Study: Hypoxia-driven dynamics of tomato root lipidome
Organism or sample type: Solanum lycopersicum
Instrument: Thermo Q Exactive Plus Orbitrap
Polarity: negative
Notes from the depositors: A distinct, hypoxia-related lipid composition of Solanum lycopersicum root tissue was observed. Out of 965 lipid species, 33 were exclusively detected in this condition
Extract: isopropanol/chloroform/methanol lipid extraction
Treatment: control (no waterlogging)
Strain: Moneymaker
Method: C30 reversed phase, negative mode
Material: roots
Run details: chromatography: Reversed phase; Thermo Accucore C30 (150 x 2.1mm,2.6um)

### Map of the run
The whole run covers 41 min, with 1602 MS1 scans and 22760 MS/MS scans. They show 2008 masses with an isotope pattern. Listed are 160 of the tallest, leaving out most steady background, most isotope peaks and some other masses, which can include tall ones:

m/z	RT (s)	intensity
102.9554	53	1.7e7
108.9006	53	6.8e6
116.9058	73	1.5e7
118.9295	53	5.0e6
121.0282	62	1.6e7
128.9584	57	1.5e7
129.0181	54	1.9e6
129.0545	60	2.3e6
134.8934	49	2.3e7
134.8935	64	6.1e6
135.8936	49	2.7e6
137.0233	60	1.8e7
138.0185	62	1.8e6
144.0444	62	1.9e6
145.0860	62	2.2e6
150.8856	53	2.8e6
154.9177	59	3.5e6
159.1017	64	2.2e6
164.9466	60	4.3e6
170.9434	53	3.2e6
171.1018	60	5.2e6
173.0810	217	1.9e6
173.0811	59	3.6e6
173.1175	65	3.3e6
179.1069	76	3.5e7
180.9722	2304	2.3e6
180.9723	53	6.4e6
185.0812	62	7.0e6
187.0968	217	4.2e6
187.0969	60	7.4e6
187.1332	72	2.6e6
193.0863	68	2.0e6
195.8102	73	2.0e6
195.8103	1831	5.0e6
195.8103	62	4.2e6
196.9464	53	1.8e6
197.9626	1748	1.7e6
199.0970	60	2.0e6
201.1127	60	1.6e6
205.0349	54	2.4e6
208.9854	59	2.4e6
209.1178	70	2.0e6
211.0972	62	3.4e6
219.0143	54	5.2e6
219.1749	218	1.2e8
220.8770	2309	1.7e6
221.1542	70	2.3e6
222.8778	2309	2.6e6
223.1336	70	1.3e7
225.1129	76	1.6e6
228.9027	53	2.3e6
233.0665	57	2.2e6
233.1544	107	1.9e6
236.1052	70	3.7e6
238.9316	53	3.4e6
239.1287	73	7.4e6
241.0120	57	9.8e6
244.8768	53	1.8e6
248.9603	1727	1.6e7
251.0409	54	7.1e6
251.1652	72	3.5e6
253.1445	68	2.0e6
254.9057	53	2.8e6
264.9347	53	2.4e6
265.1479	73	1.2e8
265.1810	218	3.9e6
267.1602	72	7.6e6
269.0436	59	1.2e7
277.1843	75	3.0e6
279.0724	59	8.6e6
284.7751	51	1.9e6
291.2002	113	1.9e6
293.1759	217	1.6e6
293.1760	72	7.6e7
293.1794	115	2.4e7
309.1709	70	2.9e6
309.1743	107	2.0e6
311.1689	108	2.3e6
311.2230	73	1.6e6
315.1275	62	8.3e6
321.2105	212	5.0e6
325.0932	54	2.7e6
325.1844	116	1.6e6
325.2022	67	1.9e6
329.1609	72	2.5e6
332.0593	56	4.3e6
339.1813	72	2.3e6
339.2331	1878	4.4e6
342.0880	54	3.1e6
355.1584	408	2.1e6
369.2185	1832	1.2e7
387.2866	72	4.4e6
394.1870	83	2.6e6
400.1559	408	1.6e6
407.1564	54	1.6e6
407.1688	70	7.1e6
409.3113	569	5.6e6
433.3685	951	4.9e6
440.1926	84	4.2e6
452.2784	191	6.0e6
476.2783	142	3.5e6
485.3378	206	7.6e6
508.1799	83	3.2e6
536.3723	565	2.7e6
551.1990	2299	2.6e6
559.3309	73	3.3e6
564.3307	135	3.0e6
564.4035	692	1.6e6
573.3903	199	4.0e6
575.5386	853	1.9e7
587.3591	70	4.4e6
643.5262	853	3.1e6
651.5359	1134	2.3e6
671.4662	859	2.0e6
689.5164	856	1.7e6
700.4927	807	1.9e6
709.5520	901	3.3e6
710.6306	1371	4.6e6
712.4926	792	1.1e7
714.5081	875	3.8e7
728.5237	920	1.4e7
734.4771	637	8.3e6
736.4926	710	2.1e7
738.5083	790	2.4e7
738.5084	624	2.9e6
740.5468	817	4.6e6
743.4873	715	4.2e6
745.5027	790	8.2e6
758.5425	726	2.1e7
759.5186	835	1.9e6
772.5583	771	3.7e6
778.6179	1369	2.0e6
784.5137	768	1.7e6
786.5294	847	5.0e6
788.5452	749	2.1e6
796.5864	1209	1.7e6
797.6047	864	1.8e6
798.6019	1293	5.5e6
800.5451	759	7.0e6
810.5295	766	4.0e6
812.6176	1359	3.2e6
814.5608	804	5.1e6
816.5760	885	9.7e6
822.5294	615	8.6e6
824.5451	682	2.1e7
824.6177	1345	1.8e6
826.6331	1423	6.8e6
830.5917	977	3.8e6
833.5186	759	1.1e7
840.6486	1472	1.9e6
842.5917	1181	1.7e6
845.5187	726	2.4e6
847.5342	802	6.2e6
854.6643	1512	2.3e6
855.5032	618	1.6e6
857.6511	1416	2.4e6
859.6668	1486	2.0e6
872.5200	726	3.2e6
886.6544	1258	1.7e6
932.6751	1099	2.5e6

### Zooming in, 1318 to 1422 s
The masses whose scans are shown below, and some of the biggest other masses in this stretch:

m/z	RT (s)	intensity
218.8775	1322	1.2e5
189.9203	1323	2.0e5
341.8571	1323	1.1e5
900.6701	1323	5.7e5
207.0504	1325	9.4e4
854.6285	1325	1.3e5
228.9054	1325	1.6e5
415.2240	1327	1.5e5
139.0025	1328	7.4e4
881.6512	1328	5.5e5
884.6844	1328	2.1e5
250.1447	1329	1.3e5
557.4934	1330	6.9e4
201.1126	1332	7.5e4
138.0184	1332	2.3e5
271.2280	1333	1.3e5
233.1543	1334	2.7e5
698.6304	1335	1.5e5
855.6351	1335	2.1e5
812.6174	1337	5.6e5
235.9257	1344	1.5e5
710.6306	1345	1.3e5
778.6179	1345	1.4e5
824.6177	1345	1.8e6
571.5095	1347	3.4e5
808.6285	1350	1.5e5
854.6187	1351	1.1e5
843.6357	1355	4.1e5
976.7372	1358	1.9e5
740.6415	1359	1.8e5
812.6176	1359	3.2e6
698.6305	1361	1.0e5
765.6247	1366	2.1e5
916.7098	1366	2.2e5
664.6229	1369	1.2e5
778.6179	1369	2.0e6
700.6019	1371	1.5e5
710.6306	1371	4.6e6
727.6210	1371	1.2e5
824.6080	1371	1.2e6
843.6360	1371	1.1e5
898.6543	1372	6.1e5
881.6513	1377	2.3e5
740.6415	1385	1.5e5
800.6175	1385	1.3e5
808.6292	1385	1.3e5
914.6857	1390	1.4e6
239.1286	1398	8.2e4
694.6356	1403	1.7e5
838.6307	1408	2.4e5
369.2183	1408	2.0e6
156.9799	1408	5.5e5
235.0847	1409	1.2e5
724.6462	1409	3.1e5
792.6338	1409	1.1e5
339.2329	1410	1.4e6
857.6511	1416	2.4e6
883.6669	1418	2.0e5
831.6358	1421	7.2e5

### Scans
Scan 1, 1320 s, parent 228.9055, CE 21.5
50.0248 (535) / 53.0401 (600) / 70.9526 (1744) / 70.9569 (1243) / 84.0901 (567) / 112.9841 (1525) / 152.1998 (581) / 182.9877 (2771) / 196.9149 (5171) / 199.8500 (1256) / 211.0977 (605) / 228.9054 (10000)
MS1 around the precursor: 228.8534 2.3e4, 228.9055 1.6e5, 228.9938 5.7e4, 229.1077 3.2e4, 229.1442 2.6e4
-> Likely inorganic or metal-containing ion. Confidence 0.80.

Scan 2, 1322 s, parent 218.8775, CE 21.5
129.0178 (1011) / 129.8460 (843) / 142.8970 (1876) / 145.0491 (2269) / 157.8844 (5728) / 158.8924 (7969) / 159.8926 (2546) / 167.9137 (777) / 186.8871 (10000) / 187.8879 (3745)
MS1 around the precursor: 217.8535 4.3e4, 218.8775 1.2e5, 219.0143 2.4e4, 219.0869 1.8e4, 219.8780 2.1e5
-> Likely inorganic or metal-containing ion. Confidence 0.80.

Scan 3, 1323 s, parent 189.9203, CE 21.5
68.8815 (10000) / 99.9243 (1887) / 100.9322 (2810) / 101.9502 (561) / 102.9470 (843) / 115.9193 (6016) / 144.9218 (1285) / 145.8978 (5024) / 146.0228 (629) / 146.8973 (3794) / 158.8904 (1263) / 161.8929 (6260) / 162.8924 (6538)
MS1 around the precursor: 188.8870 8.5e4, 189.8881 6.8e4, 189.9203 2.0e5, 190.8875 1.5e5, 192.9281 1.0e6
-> Likely inorganic or metal-containing ion. Confidence 0.80.

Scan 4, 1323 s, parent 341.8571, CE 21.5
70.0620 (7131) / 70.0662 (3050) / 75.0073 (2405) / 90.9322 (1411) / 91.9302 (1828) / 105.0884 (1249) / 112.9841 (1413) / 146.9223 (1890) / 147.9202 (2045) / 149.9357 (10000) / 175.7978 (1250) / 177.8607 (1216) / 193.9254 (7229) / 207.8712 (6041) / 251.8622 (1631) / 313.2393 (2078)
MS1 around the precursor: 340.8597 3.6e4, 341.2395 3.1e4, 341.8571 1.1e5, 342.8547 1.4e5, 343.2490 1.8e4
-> Likely inorganic or metal-containing ion. Confidence 0.80.

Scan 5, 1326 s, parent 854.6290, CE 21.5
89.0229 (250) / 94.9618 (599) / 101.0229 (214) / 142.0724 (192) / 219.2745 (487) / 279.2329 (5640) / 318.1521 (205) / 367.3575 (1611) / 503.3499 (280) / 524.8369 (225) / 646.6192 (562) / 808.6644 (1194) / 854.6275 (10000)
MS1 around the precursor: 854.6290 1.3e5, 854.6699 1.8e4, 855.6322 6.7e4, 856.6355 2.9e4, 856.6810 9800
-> Tentative composition C48H89NO9P-. Confidence 0.66.

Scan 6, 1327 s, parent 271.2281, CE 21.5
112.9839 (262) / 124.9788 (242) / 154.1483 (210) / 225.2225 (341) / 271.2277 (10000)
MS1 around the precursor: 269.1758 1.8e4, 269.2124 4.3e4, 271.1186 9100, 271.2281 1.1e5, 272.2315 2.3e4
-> Neutral losses: CH2O2 to 225.2225. The ion is C16H31O3-.

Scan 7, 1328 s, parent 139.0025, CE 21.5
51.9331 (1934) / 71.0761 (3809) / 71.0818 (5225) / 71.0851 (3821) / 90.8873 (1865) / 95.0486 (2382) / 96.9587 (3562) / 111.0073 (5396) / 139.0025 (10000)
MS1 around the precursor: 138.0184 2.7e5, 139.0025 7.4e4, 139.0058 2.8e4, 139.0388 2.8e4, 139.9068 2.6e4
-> Likely inorganic or metal-containing ion. A better scan would help confirm this. Confidence 0.78. The spectrum may be mixed.

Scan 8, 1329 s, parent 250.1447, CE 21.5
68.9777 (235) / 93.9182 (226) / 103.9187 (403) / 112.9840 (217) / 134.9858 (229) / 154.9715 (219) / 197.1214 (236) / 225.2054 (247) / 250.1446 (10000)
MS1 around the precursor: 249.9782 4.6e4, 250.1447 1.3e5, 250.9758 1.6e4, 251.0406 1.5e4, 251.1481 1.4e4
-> Likely inorganic or metal-containing ion. A better scan would help confirm this. Confidence 0.78.

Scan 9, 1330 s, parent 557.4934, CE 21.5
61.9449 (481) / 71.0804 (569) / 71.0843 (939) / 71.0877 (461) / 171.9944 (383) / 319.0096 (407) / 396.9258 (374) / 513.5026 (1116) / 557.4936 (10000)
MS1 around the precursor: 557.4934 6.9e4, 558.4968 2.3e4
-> Neutral losses: CO2 to 513.5026. Tentative composition C37H65O3-. A better scan would help confirm this.

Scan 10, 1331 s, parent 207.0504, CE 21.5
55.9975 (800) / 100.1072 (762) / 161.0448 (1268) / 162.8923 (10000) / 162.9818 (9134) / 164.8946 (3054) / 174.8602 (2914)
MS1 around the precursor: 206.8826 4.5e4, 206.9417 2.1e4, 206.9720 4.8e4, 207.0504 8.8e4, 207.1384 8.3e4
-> Likely inorganic or metal-containing ion. Confidence 0.80. The spectrum may be mixed.

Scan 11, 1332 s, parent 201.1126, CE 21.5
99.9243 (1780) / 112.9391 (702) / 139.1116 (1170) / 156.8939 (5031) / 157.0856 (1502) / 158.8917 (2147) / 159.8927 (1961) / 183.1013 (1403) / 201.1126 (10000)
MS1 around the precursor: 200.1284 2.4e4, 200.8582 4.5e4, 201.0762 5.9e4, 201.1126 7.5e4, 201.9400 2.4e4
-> The ion is C10H17O4-. The spectrum may be mixed.

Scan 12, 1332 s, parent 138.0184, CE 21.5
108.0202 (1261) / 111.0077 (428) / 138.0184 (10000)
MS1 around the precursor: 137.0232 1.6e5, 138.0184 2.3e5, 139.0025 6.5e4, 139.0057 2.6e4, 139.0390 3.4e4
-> Likely inorganic or metal-containing ion. A better scan would help confirm this. Confidence 0.78.

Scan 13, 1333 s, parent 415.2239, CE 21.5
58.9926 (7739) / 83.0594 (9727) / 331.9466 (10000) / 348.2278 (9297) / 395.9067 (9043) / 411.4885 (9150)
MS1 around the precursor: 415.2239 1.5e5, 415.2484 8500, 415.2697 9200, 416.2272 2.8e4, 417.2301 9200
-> Tentative composition C23H31N2O5-. Another ion of the same compound would help confirm this. Much of the strong signal is not assigned to this ion.

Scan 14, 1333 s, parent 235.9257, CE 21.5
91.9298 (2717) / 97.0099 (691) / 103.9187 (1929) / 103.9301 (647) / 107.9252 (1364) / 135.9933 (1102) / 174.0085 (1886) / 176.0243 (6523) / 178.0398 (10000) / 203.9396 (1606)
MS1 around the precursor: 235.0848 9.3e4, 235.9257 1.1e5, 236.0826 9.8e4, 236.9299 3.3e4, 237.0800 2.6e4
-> Likely inorganic or metal-containing ion. A better scan would help confirm this. Confidence 0.78.

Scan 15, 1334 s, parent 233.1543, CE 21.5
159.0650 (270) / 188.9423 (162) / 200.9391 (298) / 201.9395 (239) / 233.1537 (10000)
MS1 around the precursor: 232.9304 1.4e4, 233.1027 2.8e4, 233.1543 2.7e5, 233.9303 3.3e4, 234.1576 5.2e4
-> Likely inorganic or metal-containing ion. A better scan would help confirm this. Confidence 0.78.

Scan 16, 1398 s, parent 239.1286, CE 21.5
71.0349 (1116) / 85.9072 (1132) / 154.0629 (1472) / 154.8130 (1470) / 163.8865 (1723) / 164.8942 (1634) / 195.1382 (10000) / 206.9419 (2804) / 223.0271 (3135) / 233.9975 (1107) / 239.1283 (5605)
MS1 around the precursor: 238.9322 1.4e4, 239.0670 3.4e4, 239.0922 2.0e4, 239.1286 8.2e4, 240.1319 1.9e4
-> Neutral losses: CO2 to 195.1382. Tentative composition C13H19O4-. The call may need more than this one scan.

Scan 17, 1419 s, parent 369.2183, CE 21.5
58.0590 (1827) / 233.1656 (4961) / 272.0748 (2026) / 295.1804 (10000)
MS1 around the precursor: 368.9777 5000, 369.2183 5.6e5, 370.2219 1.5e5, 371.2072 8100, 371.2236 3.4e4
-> Tentative composition C22H29N2O3-.

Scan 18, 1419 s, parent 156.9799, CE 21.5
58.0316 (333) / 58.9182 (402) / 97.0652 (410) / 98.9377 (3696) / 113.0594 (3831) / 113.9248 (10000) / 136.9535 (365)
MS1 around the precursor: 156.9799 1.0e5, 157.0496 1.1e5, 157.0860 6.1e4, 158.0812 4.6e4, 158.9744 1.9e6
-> Likely inorganic or metal-containing ion. Confidence 0.80. The spectrum may be mixed.

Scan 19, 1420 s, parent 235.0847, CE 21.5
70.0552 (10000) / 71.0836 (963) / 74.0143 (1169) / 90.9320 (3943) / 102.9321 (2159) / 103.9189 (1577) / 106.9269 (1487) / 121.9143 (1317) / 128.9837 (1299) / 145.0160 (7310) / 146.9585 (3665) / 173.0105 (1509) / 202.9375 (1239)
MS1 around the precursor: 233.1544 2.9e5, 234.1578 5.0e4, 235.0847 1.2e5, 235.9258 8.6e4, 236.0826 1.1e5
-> Likely inorganic or metal-containing ion. A better scan would help confirm this. Confidence 0.78.

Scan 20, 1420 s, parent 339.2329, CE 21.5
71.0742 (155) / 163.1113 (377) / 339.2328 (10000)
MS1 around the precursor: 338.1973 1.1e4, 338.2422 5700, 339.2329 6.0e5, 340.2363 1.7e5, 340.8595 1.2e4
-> The ion is C23H31O2-. A better scan would help confirm this.

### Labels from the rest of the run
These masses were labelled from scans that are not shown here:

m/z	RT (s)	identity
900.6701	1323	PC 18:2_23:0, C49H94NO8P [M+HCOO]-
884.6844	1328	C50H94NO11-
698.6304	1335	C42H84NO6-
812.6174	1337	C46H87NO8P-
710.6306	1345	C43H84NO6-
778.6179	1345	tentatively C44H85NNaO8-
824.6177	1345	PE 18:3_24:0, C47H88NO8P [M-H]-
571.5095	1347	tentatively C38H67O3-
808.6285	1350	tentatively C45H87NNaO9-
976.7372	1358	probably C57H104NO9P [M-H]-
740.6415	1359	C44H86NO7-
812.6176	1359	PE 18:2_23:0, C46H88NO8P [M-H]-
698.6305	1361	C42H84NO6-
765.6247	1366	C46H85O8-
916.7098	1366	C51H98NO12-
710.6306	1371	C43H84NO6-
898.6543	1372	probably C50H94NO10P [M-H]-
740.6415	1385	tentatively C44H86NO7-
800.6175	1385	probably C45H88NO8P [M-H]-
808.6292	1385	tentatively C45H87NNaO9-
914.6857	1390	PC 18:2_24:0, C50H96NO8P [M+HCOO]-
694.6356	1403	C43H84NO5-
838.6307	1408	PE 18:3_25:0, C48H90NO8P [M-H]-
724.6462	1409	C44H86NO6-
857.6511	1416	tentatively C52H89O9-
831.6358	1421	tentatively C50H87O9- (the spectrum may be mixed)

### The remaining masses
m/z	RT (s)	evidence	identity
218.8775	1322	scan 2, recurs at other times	probably an inorganic or metal-containing ion (perhaps background, or a peak's tail)
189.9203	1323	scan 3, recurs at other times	probably an inorganic or metal-containing ion (perhaps background, or a peak's tail)
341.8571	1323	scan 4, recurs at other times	probably an inorganic or metal-containing ion (perhaps background, or a peak's tail)
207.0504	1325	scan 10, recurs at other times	probably an inorganic or metal-containing ion (perhaps background, or a peak's tail)
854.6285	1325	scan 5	tentatively C48H89NO9P-
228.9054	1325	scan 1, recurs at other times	probably an inorganic or metal-containing ion (perhaps background, or a peak's tail)
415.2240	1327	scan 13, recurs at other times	tentatively C23H31N2O5- (the spectrum may be mixed) (perhaps background, or a peak's tail)
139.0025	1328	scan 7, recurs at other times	probably an inorganic or metal-containing ion (perhaps background, or a peak's tail)
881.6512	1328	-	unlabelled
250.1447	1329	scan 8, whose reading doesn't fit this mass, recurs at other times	unlabelled (perhaps background, or a peak's tail)
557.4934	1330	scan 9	tentatively C37H65O3-
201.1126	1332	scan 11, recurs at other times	probably C10H17O4- (the spectrum may be mixed) (perhaps background, or a peak's tail)
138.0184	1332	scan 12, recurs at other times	probably an inorganic or metal-containing ion (perhaps background, or a peak's tail)
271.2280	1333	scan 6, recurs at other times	probably C16H31O3- (perhaps background, or a peak's tail)
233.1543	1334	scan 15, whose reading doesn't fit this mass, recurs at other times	unlabelled (perhaps background, or a peak's tail)
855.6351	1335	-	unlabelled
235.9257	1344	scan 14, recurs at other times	probably an inorganic or metal-containing ion (perhaps background, or a peak's tail)
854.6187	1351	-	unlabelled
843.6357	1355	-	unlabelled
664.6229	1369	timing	probably [M-H]- of the molecule that gives 710.6306 (C42H83NO4)
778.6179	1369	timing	probably [M+HCOO+HCOONa]- of the molecule that gives 710.6306 (C42H83NO4)
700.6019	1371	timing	probably [M+Cl]- of the molecule that gives 710.6306 (C42H83NO4)
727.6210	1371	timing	probably [M+NO3]- of the molecule that gives 710.6306 (C42H83NO4)
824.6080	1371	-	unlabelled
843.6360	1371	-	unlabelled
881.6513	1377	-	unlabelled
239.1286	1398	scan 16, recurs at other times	tentatively C13H19O4- (perhaps background, or a peak's tail)
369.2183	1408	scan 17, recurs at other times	tentatively C22H29N2O3- (perhaps background, or a peak's tail)
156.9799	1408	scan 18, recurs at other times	probably an inorganic or metal-containing ion (perhaps background, or a peak's tail)
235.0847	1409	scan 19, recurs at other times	probably an inorganic or metal-containing ion (perhaps background, or a peak's tail)
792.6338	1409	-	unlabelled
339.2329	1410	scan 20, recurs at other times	probably C23H31O2- (perhaps background, or a peak's tail)
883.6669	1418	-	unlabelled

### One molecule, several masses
- At 1371 s, 5 masses probably come from one molecule, C42H83NO4: 710.6306 [M+HCOO]-, 664.6229 [M-H]-, 700.6019 [M+Cl]-, 727.6210 [M+NO3]- and 778.6179 [M+HCOO+HCOONa]-.